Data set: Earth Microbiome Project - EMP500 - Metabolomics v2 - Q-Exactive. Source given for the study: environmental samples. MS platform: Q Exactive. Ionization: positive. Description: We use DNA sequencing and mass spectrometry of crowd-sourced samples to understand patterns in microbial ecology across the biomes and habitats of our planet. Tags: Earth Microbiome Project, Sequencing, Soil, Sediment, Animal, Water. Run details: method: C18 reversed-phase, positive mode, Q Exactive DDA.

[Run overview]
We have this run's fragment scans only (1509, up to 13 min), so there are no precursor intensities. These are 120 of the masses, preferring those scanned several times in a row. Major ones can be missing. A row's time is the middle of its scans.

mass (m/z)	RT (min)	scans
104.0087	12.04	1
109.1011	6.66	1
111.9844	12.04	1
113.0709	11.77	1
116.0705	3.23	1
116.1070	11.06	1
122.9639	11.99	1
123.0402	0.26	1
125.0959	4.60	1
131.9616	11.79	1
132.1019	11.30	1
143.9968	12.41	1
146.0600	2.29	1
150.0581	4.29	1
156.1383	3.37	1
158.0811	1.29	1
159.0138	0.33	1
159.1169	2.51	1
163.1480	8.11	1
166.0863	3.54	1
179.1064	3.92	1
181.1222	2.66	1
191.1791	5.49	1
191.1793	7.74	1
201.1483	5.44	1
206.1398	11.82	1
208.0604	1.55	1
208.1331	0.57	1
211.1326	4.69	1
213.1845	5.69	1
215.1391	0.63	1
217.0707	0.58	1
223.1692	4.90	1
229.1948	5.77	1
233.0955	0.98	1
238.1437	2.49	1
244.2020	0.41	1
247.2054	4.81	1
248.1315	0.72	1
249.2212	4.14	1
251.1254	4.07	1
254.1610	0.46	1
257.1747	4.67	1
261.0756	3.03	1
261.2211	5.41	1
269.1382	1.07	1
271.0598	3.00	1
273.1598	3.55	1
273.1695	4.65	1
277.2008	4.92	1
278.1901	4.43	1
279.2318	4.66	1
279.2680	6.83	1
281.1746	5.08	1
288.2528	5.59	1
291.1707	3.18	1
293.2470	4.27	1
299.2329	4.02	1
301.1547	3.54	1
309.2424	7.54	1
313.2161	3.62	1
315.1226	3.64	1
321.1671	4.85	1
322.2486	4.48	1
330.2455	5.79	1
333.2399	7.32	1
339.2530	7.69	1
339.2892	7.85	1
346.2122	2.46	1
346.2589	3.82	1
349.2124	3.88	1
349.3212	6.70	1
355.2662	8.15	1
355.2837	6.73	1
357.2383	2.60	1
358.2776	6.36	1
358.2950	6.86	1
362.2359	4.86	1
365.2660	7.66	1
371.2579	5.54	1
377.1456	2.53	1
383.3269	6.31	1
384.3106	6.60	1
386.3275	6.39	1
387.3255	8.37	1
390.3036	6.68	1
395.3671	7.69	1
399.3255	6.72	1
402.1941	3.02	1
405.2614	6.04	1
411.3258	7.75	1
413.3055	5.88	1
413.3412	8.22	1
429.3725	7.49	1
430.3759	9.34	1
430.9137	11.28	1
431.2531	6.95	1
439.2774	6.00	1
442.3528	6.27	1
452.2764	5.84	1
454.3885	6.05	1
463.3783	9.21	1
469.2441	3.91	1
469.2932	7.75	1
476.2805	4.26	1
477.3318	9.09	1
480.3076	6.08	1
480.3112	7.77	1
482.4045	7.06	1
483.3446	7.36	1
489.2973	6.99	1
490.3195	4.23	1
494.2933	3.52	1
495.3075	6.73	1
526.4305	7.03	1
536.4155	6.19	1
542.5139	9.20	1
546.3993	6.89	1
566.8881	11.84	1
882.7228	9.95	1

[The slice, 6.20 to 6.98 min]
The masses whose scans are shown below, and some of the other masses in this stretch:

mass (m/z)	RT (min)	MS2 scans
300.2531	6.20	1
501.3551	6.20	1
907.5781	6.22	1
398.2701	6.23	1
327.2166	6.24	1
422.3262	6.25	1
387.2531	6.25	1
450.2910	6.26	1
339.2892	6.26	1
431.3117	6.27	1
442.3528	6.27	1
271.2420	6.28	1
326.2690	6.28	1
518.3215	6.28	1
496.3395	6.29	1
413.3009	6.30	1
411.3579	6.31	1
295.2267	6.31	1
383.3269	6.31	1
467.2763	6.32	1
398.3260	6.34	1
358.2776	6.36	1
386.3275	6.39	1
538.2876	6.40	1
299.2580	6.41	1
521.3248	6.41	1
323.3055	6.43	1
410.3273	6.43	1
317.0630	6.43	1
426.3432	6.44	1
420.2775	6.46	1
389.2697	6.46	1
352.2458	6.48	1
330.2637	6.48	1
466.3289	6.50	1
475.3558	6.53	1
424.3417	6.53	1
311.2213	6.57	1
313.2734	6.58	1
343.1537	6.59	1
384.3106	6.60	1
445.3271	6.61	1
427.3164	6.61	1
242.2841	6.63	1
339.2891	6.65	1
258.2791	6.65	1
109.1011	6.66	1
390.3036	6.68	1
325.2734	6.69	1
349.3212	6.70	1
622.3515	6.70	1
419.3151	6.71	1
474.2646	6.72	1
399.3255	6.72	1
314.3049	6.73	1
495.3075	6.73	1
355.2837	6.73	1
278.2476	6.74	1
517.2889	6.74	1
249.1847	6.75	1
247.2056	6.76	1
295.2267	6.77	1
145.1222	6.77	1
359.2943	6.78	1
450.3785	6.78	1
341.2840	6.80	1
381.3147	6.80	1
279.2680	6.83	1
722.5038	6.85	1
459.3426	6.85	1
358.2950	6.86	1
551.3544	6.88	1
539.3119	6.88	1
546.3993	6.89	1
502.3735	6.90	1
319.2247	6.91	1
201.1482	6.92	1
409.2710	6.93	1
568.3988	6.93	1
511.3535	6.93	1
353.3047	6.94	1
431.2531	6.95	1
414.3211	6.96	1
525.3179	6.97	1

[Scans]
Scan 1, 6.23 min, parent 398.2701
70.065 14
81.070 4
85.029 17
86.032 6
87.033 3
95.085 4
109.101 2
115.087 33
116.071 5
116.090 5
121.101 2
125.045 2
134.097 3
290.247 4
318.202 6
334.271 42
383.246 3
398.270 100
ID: Ion C20H41NNaO3S+, likely [M+Na]+ of C20H41NO3S; structure open. This ion alone may not settle the call. Estimated probability 0.80.
Assigned peaks: m/z 70.065 C4H8N+; m/z 81.070 C6H9+; m/z 85.029 C4H5O2+; m/z 95.085 C7H11+; m/z 109.101 C8H13+; m/z 116.071 C5H10NO2+; m/z 134.097 C9H12N+; m/z 334.271 C19H37NNaO2+ (CH4OS lost); m/z 398.270 C20H41NNaO3S+ precursor

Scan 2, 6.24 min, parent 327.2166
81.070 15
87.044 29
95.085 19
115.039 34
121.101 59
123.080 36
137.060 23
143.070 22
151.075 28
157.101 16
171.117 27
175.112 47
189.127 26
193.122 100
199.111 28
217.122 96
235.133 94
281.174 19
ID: Ion formula C18H31O5+; adduct and structure open. This ion alone may not settle the call. Estimated probability 0.90.
Assigned peaks: m/z 81.070 C6H9+; m/z 87.044 C4H7O2+; m/z 95.085 C7H11+; m/z 115.039 C5H7O3+; m/z 123.080 C8H11O+; m/z 137.060 C8H9O2+; m/z 143.070 C7H11O3+; m/z 151.075 C9H11O2+; m/z 157.101 C12H13+; m/z 171.117 C13H15+; m/z 175.112 C12H15O+; m/z 193.122 C12H17O2+; m/z 281.174 C16H25O4+ (C2H6O lost)

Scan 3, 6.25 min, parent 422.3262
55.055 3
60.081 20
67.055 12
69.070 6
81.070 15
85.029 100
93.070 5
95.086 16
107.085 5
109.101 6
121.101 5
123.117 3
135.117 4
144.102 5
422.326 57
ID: Lipid: CAR 18:3 (C25H43NO4, [M+H]+).
Assigned peaks: m/z 60.081 C3H10N+; m/z 67.055 C5H7+; m/z 69.070 C5H9+; m/z 81.070 C6H9+; m/z 85.029 C4H5O2+; m/z 93.070 C7H9+; m/z 95.086 C7H11+; m/z 107.085 C8H11+; m/z 109.101 C8H13+; m/z 144.102 C7H14NO2+; m/z 422.326 C25H44NO4+ precursor

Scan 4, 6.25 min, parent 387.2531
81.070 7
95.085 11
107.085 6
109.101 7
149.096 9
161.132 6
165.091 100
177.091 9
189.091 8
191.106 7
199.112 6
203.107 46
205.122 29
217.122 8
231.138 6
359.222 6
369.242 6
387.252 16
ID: Ion formula C24H35O4+; adduct and structure open. Estimated probability 1.00. Class: Prenol lipids.
Assigned peaks: m/z 81.070 C6H9+; m/z 95.085 C7H11+; m/z 107.085 C8H11+; m/z 109.101 C8H13+; m/z 149.096 C10H13O+; m/z 161.132 C12H17+; m/z 165.091 C10H13O2+; m/z 177.091 C11H13O2+; m/z 189.091 C12H13O2+; m/z 191.106 C12H15O2+; m/z 199.112 C14H15O+; m/z 203.107 C13H15O2+; m/z 205.122 C13H17O2+; m/z 217.122 C14H17O2+; m/z 231.138 C15H19O2+; m/z 359.222 C22H31O4+ (C2H4 lost); m/z 369.242 C24H33O3+ (H2O lost); m/z 387.252 C24H35O4+ precursor

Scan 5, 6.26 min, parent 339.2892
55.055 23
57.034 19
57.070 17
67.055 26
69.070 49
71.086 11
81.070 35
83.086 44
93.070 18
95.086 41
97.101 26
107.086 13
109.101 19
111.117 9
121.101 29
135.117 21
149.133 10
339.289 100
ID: Ion formula C21H39O3+; adduct and structure open. Estimated probability 1.00. Class: Glycerolipids.
Assigned peaks: m/z 55.055 C4H7+; m/z 57.034 C3H5O+; m/z 57.070 C4H9+; m/z 67.055 C5H7+; m/z 69.070 C5H9+; m/z 71.086 C5H11+; m/z 81.070 C6H9+; m/z 83.086 C6H11+; m/z 93.070 C7H9+; m/z 95.086 C7H11+; m/z 97.101 C7H13+; m/z 107.086 C8H11+; m/z 109.101 C8H13+; m/z 111.117 C8H15+; m/z 135.117 C10H15+; m/z 149.133 C11H17+; m/z 339.289 C21H39O3+ precursor

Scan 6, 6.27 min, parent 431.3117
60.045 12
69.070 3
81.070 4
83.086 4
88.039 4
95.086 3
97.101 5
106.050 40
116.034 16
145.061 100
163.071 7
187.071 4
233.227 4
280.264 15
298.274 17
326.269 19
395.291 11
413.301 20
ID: Ion C22H43N2O6+, likely [M+H]+ of C22H42N2O6; structure open. Estimated probability 0.99. Class: Carboxylic acids and derivatives.
Assigned peaks: m/z 60.045 C2H6NO+; m/z 83.086 C6H11+; m/z 97.101 C7H13+; m/z 106.050 C3H8NO3+; m/z 116.034 C4H6NO3+; m/z 145.061 C5H9N2O3+; m/z 163.071 C5H11N2O4+; m/z 280.264 C18H34NO+; m/z 298.274 C18H36NO2+; m/z 326.269 C19H36NO3+; m/z 395.291 C22H39N2O4+ (2 H2O lost); m/z 413.301 C22H41N2O5+ (H2O lost)

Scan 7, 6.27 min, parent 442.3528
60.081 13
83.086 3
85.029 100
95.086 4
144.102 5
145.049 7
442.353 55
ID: Level 3: CAR 18:1;O | C25H47NO5 | [M+H]+.
Assigned peaks: m/z 60.081 C3H10N+; m/z 85.029 C4H5O2+; m/z 144.102 C7H14NO2+; m/z 145.049 C6H9O4+; m/z 442.353 C25H48NO5+ precursor

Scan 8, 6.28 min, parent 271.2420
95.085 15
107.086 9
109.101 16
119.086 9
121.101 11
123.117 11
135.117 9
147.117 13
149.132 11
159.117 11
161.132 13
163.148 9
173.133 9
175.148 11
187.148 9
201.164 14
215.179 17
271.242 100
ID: Ion formula C20H31+; adduct and structure open. Estimated probability 1.00.
Assigned peaks: m/z 95.085 C7H11+; m/z 107.086 C8H11+; m/z 109.101 C8H13+; m/z 119.086 C9H11+; m/z 123.117 C9H15+; m/z 135.117 C10H15+; m/z 147.117 C11H15+; m/z 149.132 C11H17+; m/z 159.117 C12H15+; m/z 161.132 C12H17+; m/z 163.148 C12H19+; m/z 173.133 C13H17+ (C7H14 lost); m/z 175.148 C13H19+ (C7H12 lost); m/z 187.148 C14H19+ (C6H12 lost); m/z 201.164 C15H21+ (C5H10 lost); m/z 215.179 C16H23+ (C4H8 lost); m/z 271.242 C20H31+ precursor

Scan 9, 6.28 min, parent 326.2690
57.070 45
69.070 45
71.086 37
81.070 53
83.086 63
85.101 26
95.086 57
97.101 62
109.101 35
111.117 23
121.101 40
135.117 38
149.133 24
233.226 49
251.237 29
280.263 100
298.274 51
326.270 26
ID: Ion formula C19H36NO3+; adduct and structure open. Estimated probability 1.00. Class: Carboxylic acids and derivatives.
Assigned peaks: m/z 57.070 C4H9+; m/z 69.070 C5H9+; m/z 71.086 C5H11+; m/z 81.070 C6H9+; m/z 83.086 C6H11+; m/z 85.101 C6H13+; m/z 95.086 C7H11+; m/z 97.101 C7H13+; m/z 109.101 C8H13+; m/z 111.117 C8H15+; m/z 135.117 C10H15+; m/z 149.133 C11H17+; m/z 233.226 C17H29+ (C2H7NO3 lost); m/z 251.237 C17H31O+ (C2H5NO2 lost); m/z 280.263 C18H34NO+ (CH2O2 lost); m/z 298.274 C18H36NO2+ (CO lost); m/z 326.270 C19H36NO3+ precursor

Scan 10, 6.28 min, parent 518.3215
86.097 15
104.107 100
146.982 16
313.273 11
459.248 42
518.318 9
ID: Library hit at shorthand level: LPC 16:0 | C24H50NO7P | [M+Na]+. Class: lysophosphatidylcholine.
Assigned peaks: m/z 86.097 C5H12N+; m/z 104.107 C5H14NO+; m/z 146.982 C2H5NaO4P+; m/z 313.273 C19H37O3+; m/z 459.248 C21H41NaO7P+ (C3H9N lost); m/z 518.318 C24H50NNaO7P+ precursor

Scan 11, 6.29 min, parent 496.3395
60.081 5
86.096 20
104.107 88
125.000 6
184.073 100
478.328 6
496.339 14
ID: Comes out with scan 10, and the two masses fit one molecule, C24H50NO7P, as [M+Na]+ there and [M+H]+ here. Lipid: LPC 16:0 (C24H50NO7P, [M+H]+).
Assigned peaks: m/z 60.081 C3H10N+; m/z 86.096 C5H12N+; m/z 104.107 C5H14NO+; m/z 125.000 C2H6O4P+; m/z 184.073 C5H15NO4P+; m/z 478.328 C24H49NO6P+ (H2O lost); m/z 496.339 C24H51NO7P+ precursor

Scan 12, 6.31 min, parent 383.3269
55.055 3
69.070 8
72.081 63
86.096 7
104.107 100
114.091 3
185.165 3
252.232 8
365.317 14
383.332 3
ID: Ion formula probably C22H43N2O3+. Estimated probability 0.83.
Assigned peaks: m/z 69.070 C5H9+; m/z 72.081 C4H10N+; m/z 86.096 C5H12N+; m/z 104.107 C5H14NO+; m/z 252.232 C16H30NO+; m/z 365.317 C22H41N2O2+ (H2O lost)

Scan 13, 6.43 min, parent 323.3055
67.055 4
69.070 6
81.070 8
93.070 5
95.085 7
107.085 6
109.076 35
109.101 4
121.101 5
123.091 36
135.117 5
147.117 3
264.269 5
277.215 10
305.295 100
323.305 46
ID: Ion formula C20H39N2O+; adduct and structure open. Estimated probability 0.99.
Assigned peaks: m/z 67.055 C5H7+; m/z 69.070 C5H9+; m/z 81.070 C6H9+; m/z 93.070 C7H9+; m/z 95.085 C7H11+; m/z 107.085 C8H11+; m/z 109.076 C6H9N2+; m/z 123.091 C7H11N2+; m/z 135.117 C10H15+; m/z 264.269 C18H34N+ (C2H5NO lost); m/z 305.295 C20H37N2+ (H2O lost); m/z 323.305 C20H39N2O+ precursor

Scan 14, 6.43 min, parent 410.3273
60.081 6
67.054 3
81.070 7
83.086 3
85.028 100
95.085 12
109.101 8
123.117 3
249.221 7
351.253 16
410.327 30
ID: Lipid: CAR 17:2 (C24H43NO4, [M+H]+).
Assigned peaks: m/z 60.081 C3H10N+; m/z 81.070 C6H9+; m/z 85.028 C4H5O2+; m/z 95.085 C7H11+; m/z 109.101 C8H13+; m/z 249.221 C17H29O+; m/z 351.253 C21H35O4+ (C3H9N lost); m/z 410.327 C24H44NO4+ precursor

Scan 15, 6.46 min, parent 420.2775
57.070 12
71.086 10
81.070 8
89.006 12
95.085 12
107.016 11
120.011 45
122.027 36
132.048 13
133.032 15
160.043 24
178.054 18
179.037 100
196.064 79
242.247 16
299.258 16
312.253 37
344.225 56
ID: Ion C21H42NO5S+, likely [M+H]+ of C21H41NO5S; structure open. Estimated probability 0.93.
Assigned peaks: m/z 57.070 C4H9+; m/z 71.086 C5H11+; m/z 81.070 C6H9+; m/z 89.006 C3H5OS+; m/z 95.085 C7H11+; m/z 107.016 C3H7O2S+; m/z 120.011 C3H6NO2S+; m/z 122.027 C3H8NO2S+; m/z 132.048 C5H10NOS+; m/z 133.032 C5H9O2S+; m/z 160.043 C6H10NO2S+; m/z 178.054 C6H12NO3S+; m/z 179.037 C6H11O4S+; m/z 196.064 C6H14NO4S+; m/z 242.247 C15H32NO+; m/z 299.258 C18H35O3+; m/z 312.253 C18H34NO3+; m/z 344.225 C18H34NO3S+ (C3H8O2 lost)
Chance of each structure for C21H41NO5S [M+H]+: CCCCCCCCCCCCCCC(=O)NC(CSCC(O)CO)C(=O)O (in silico), p=0.23; other, p=0.77

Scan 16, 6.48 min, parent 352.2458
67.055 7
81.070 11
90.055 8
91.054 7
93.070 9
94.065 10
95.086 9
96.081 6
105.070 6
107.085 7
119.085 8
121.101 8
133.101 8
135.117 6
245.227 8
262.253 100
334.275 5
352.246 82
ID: [M+Na]+ of C18H35NO4; a weak lead is 3-hydroxyhexadecanoyl glycine, CCCCCCCCCCCCCC(O)CC(=O)NCC(=O)O or something close to it. This ion alone may not settle the call. Estimated probability 0.58.
Assigned peaks: m/z 67.055 C5H7+; m/z 81.070 C6H9+; m/z 90.055 C3H8NO2+; m/z 91.054 C7H7+; m/z 93.070 C7H9+; m/z 94.065 C6H8N+; m/z 95.086 C7H11+; m/z 96.081 C6H10N+; m/z 105.070 C8H9+; m/z 107.085 C8H11+; m/z 119.085 C9H11+; m/z 133.101 C10H13+; m/z 135.117 C10H15+; m/z 352.246 C18H35NNaO4+ precursor

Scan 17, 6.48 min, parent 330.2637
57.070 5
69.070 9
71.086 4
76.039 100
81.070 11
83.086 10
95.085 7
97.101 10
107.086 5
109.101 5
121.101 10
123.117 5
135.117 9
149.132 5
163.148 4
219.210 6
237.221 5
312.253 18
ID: Appears at about the same time as scan 16, and together they fit one molecule, C18H35NO4, as [M+Na]+ there and [M+H]+ here. [M+H]+ of 3-hydroxyhexadecanoyl glycine (C18H35NO4); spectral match. CCCCCCCCCCCCCC(O)CC(=O)NCC(=O)O The spectrum does not place double bonds or branches.
Assigned peaks: m/z 57.070 C4H9+; m/z 69.070 C5H9+; m/z 71.086 C5H11+; m/z 76.039 C2H6NO2+; m/z 81.070 C6H9+; m/z 83.086 C6H11+; m/z 95.085 C7H11+; m/z 97.101 C7H13+; m/z 107.086 C8H11+; m/z 109.101 C8H13+; m/z 123.117 C9H15+; m/z 135.117 C10H15+; m/z 149.132 C11H17+; m/z 163.148 C12H19+; m/z 219.210 C16H27+; m/z 237.221 C16H29O+ (C2H7NO3 lost); m/z 312.253 C18H34NO3+ (H2O lost)

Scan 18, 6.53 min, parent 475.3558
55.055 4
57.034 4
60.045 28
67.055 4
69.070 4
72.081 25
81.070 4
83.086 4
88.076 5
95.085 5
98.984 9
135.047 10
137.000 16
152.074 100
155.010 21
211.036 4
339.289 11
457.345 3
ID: Low-mass fragments fit 95.085 C7H11+, 72.081 C4H10N+, 60.045 C2H6NO+. Candidate ion formulas, none certain: C25H51N2O4S+, score 0.28.

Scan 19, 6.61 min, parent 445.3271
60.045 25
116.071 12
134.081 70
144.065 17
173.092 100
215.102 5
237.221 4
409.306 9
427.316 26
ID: Ion C23H45N2O6+, likely [M+H]+ of C23H44N2O6; structure open. Estimated probability 1.00.
Assigned peaks: m/z 60.045 C2H6NO+; m/z 116.071 C5H10NO2+; m/z 134.081 C5H12NO3+; m/z 144.065 C6H10NO3+; m/z 173.092 C7H13N2O3+; m/z 215.102 C9H15N2O4+; m/z 409.306 C23H41N2O4+ (2 H2O lost); m/z 427.316 C23H43N2O5+ (H2O lost)

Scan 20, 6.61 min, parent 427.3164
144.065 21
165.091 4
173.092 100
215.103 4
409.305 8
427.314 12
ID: Appears at about the same time as scan 19, and together they fit one molecule, C23H44N2O6, as [M+H]+ there and [M+H-H2O]+ here. The ion is then C23H43N2O5+.
Assigned peaks: m/z 144.065 C6H10NO3+; m/z 165.091 C10H13O2+; m/z 173.092 C7H13N2O3+; m/z 409.305 C23H41N2O4+ (H2O lost); m/z 427.314 C23H43N2O5+ precursor

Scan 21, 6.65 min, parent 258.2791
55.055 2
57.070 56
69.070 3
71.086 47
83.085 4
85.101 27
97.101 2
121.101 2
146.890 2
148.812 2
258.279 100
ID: Ion formula C16H36NO+; adduct and structure open. Estimated probability 1.00.
Assigned peaks: m/z 55.055 C4H7+; m/z 57.070 C4H9+; m/z 69.070 C5H9+; m/z 71.086 C5H11+; m/z 83.085 C6H11+; m/z 85.101 C6H13+; m/z 258.279 C16H36NO+ precursor

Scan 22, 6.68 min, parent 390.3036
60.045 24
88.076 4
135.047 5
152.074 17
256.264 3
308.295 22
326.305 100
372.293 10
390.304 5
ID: Ion C21H44NO3S+, likely [M+H]+ of C21H43NO3S; structure open. Estimated probability 0.95.
Assigned peaks: m/z 60.045 C2H6NO+; m/z 135.047 C5H11O2S+; m/z 152.074 C5H14NO2S+; m/z 308.295 C20H38NO+; m/z 326.305 C20H40NO2+ (CH4OS lost); m/z 372.293 C21H42NO2S+ (H2O lost); m/z 390.304 C21H44NO3S+ precursor
Chance of each structure for C21H43NO3S [M+H]+: CCCCCCCCCCCCCCCC(=O)NC(CO)CCS(C)=O (in silico), p=0.20; other, p=0.80

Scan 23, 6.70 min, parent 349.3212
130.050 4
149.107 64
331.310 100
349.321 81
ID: Ion C22H41N2O+, likely [M+H]+ of C22H40N2O; structure open. Estimated probability 0.87.
Assigned peaks: m/z 149.107 C9H13N2+; m/z 331.310 C22H39N2+ (H2O lost); m/z 349.321 C22H41N2O+ precursor

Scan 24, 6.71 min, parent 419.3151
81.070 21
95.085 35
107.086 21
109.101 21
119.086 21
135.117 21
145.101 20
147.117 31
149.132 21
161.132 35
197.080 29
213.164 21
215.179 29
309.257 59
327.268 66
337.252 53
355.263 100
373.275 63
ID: Ion C26H43O4+, likely [M+H]+ of C26H42O4; structure open. Estimated probability 0.93. Class: Steroids and steroid derivatives.
Assigned peaks: m/z 81.070 C6H9+; m/z 95.085 C7H11+; m/z 107.086 C8H11+; m/z 109.101 C8H13+; m/z 119.086 C9H11+; m/z 135.117 C10H15+; m/z 145.101 C11H13+; m/z 147.117 C11H15+; m/z 149.132 C11H17+; m/z 161.132 C12H17+; m/z 197.080 C10H13O4+; m/z 213.164 C16H21+; m/z 215.179 C16H23+; m/z 309.257 C23H33+; m/z 327.268 C23H35O+ (C3H8O3 lost); m/z 337.252 C24H33O+; m/z 355.263 C24H35O2+
Chance of each structure for C26H42O4 [M+H]+: CCOC(=O)CCC(C)C1CCC2C3CCC4CC(O)CCC4(C)C3CC(=O)C12C (in silico), p=0.12; COC(=O)CCC(C)C1CCC2C3CCC4CC(OC)CCC4(C)C3CC(=O)C12C, p=0.04; other, p=0.84

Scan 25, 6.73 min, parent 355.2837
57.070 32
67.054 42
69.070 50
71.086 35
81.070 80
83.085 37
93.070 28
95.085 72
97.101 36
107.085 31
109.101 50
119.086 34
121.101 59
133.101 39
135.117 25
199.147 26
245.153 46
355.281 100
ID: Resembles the [M+H]+ spectrum of MG 18:1 (m/z 357.2999); the precursor differs by -H2. Formula C21H38O4, [M+H]+. The link is tentative.
Assigned peaks: m/z 57.070 C4H9+; m/z 67.054 C5H7+; m/z 69.070 C5H9+; m/z 71.086 C5H11+; m/z 81.070 C6H9+; m/z 83.085 C6H11+; m/z 93.070 C7H9+; m/z 95.085 C7H11+; m/z 97.101 C7H13+; m/z 107.085 C8H11+; m/z 109.101 C8H13+; m/z 119.086 C9H11+; m/z 133.101 C10H13+; m/z 135.117 C10H15+; m/z 355.281 C21H39O4+ precursor

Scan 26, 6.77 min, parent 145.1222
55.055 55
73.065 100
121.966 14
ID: Ion formula C8H17O2+; adduct and structure open. Estimated probability 0.94.
Assigned peaks: m/z 55.055 C4H7+ (C4H10O2 lost); m/z 73.065 C4H9O+ (C4H8O lost)

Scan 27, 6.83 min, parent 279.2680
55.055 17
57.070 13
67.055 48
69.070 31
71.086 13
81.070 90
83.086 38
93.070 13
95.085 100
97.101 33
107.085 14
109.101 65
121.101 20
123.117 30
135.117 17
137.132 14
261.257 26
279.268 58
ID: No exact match. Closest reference: FA 20:2;O ([M+H-H2O]+ 307.2632), shifted by -27.9949 (-CO). Ion formula C19H35O+.
Assigned peaks: m/z 55.055 C4H7+; m/z 57.070 C4H9+; m/z 67.055 C5H7+; m/z 69.070 C5H9+; m/z 71.086 C5H11+; m/z 81.070 C6H9+; m/z 83.086 C6H11+; m/z 93.070 C7H9+; m/z 95.085 C7H11+; m/z 97.101 C7H13+; m/z 107.085 C8H11+; m/z 109.101 C8H13+; m/z 123.117 C9H15+; m/z 135.117 C10H15+; m/z 137.132 C10H17+; m/z 261.257 C19H33+ (H2O lost); m/z 279.268 C19H35O+ precursor

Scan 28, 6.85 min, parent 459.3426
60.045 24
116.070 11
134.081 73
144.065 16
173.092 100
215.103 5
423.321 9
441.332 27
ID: Ion C24H47N2O6+; neutral C24H46N2O6, RDBE 3; structure open.
Assigned peaks: m/z 60.045 C2H6NO+; m/z 116.070 C5H10NO2+; m/z 134.081 C5H12NO3+; m/z 144.065 C6H10NO3+; m/z 173.092 C7H13N2O3+; m/z 215.103 C9H15N2O4+; m/z 423.321 C24H43N2O4+ (2 H2O lost); m/z 441.332 C24H45N2O5+ (H2O lost)

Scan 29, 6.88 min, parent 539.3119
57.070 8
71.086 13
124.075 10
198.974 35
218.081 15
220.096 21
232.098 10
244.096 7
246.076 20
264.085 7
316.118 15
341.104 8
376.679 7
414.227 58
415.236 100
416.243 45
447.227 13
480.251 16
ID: Low-mass fragments fit 124.075 C7H10NO+, 71.086 C5H11+, 57.070 C4H9+. Candidate ion formulas, none certain: C31H43N2O6+, score 0.12.

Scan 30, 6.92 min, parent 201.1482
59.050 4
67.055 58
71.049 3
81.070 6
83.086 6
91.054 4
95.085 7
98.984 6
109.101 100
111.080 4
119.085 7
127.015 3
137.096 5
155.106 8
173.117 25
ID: Ion C11H21O3+, likely [M+H]+ of C11H20O3; structure open. Estimated probability 0.95. Class: Fatty Acyls.
Assigned peaks: m/z 59.050 C3H7O+; m/z 67.055 C5H7+; m/z 81.070 C6H9+; m/z 83.086 C6H11+; m/z 95.085 C7H11+; m/z 109.101 C8H13+ (C3H8O3 lost); m/z 119.085 C9H11+; m/z 137.096 C9H13O+; m/z 155.106 C9H15O2+ (C2H6O lost); m/z 173.117 C9H17O3+ (C2H4 lost)
Chance of each structure for C11H20O3 [M+H]+: Ethyl 9-oxononanoate, CCOC(=O)CCCCCCCC=O, p=0.14; other, p=0.86

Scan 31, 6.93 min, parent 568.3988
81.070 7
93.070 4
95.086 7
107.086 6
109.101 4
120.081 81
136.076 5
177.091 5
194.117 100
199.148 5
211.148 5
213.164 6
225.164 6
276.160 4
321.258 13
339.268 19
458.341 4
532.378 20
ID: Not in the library, but it fragments like Phenylalanine conjugated chenodeoxycholic acid (CC(CCC(=O)NC(Cc1ccccc1)C(=O)O)C1CCC2C3C(O)CC4CC(O)CCC4(C)C3CCC12C) offset by +28.0313 = +C2H4. So [M+H]+ of C35H53NO5. The link is tentative.
Assigned peaks: m/z 81.070 C6H9+; m/z 93.070 C7H9+; m/z 95.086 C7H11+; m/z 107.086 C8H11+; m/z 109.101 C8H13+; m/z 120.081 C8H10N+; m/z 136.076 C8H10NO+; m/z 194.117 C11H16NO2+; m/z 199.148 C15H19+; m/z 211.148 C16H19+; m/z 213.164 C16H21+; m/z 225.164 C17H21+; m/z 276.160 C16H22NO3+; m/z 321.258 C24H33+; m/z 339.268 C24H35O+; m/z 532.378 C35H50NO3+ (2 H2O lost)

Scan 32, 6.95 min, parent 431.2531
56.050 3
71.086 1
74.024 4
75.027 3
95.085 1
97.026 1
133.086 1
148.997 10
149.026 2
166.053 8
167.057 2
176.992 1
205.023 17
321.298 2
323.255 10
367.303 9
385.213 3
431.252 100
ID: Ion C20H41NaO6P+, likely [M+Na]+ of C20H41O6P; structure open. Estimated probability 0.97.
Assigned peaks: m/z 71.086 C5H11+; m/z 95.085 C7H11+; m/z 97.026 C3H6NaO2+; m/z 133.086 C6H13O3+; m/z 148.997 C2H7NaO4P+; m/z 176.992 C3H7NaO5P+; m/z 205.023 C5H11NaO5P+; m/z 323.255 C18H36NaO3+; m/z 431.252 C20H41NaO6P+ precursor

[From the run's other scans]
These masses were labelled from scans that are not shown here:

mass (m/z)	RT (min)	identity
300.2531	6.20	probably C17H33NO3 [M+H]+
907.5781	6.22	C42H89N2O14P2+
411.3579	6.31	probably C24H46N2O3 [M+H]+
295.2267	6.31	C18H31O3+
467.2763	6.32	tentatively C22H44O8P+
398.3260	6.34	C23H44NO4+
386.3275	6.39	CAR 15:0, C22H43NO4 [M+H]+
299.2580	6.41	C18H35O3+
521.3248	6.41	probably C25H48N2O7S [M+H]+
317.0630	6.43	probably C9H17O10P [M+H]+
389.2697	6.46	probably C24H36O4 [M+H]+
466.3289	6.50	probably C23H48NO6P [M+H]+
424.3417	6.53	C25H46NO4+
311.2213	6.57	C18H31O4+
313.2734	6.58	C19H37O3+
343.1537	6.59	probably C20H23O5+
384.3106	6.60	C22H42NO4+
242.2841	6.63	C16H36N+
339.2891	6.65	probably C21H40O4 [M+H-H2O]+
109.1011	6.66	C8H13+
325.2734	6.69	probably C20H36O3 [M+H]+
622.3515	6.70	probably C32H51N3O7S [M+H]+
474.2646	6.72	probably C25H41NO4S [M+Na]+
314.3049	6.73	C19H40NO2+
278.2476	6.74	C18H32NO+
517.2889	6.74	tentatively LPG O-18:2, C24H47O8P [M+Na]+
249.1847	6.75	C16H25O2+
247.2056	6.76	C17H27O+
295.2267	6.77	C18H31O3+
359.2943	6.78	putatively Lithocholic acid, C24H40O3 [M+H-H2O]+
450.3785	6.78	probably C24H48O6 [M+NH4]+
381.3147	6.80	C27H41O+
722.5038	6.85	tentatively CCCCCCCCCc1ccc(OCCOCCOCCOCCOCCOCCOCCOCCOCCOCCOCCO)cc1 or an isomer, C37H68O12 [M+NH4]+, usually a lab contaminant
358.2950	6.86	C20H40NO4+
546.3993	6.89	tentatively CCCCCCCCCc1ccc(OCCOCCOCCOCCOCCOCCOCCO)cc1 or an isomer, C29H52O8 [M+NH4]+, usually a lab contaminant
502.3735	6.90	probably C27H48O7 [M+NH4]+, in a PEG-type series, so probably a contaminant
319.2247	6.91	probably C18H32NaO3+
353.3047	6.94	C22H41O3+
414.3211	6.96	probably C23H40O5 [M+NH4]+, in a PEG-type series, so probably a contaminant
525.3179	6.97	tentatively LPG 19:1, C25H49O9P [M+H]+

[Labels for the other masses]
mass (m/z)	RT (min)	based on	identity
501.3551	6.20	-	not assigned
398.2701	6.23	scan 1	probably C20H41NO3S [M+Na]+
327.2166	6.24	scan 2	probably C18H31O5+
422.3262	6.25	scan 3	CAR 18:3, C25H43NO4 [M+H]+
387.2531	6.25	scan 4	C24H35O4+
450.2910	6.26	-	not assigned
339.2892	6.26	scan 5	C21H39O3+
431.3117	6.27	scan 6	probably C22H42N2O6 [M+H]+
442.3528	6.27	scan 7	CAR 18:1;O, C25H47NO5 [M+H]+
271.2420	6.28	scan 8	C20H31+
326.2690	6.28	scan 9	C19H36NO3+
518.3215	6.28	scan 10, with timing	probably [M+Na]+ of the molecule that gives 496.3395 (LPC 16:0)
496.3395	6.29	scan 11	LPC 16:0, C24H50NO7P [M+H]+
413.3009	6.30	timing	probably [M+H-H2O]+ of the molecule that gives 431.3117 (C22H42N2O6)
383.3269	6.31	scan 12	tentatively C22H43N2O3+
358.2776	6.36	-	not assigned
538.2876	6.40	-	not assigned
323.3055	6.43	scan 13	C20H39N2O+
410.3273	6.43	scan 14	CAR 17:2, C24H43NO4 [M+H]+
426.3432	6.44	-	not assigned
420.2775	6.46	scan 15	probably C21H41NO5S [M+H]+
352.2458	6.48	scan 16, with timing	probably [M+Na]+ of the molecule that gives 330.2637 (putatively 3-hydroxyhexadecanoyl glycine or an isomer)
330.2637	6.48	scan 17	putatively 3-hydroxyhexadecanoyl glycine or an isomer, C18H35NO4 [M+H]+
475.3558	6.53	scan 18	not assigned
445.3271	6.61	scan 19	probably C23H44N2O6 [M+H]+
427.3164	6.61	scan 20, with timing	probably [M+H-H2O]+ of the molecule that gives 445.3271 (C23H44N2O6)
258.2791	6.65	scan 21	C16H36NO+
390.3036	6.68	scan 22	probably C21H43NO3S [M+H]+
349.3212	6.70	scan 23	probably C22H40N2O [M+H]+
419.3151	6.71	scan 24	probably C26H42O4 [M+H]+
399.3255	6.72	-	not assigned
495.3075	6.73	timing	probably [M+H]+ of the molecule that gives 517.2889 (tentatively LPG O-18:2)
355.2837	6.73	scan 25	probably C21H38O4 [M+H]+
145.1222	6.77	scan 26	C8H17O2+
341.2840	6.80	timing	probably [M+H-2H2O]+ of the molecule that gives 359.2943 (putatively Lithocholic acid)
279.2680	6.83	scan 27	C19H35O+
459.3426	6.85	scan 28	C24H47N2O6+
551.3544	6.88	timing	probably [M+Na]+ of the molecule that gives 546.3993 (tentatively CCCCCCCCCc1ccc(OCCOCCOCCOCCOCCOCCOCCO)cc1 or an isomer), usually a lab contaminant
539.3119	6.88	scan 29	not assigned
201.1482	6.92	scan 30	probably C11H20O3 [M+H]+
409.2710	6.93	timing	probably [M+H]+ of the molecule that gives 431.2531 (C20H41O6P)
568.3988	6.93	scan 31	probably C35H53NO5 [M+H]+
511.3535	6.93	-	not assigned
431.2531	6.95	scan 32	probably C20H41O6P [M+Na]+

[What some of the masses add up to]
- At 6.27 min, 2 masses probably come from one molecule, C22H42N2O6: 431.3117 [M+H]+ and 413.3009 [M+H-H2O]+.
- At 6.29 min, 2 masses probably come from one molecule, LPC 16:0 (C24H50NO7P): 496.3395 [M+H]+ and 518.3215 [M+Na]+.
- At 6.48 min, 2 masses probably come from one molecule, putatively 3-hydroxyhexadecanoyl glycine or an isomer (C18H35NO4): 330.2637 [M+H]+ and 352.2458 [M+Na]+.
- At 6.61 min, 2 masses probably come from one molecule, C23H44N2O6: 445.3271 [M+H]+ and 427.3164 [M+H-H2O]+.
- At 6.74 min, 2 masses probably come from one molecule, tentatively LPG O-18:2 (C24H47O8P): 517.2889 [M+Na]+ and 495.3075 [M+H]+.
- At 6.78 min, 2 masses probably come from one molecule, putatively Lithocholic acid (C24H40O3): 359.2943 [M+H-H2O]+ and 341.2840 [M+H-2H2O]+.
- At 6.89 min, 2 masses probably come from one molecule, tentatively CCCCCCCCCc1ccc(OCCOCCOCCOCCOCCOCCOCCO)cc1 or an isomer (C29H52O8), usually a lab contaminant: 546.3993 [M+NH4]+ and 551.3544 [M+Na]+.
- At 6.95 min, 2 masses probably come from one molecule, C20H41O6P: 431.2531 [M+Na]+ and 409.2710 [M+H]+.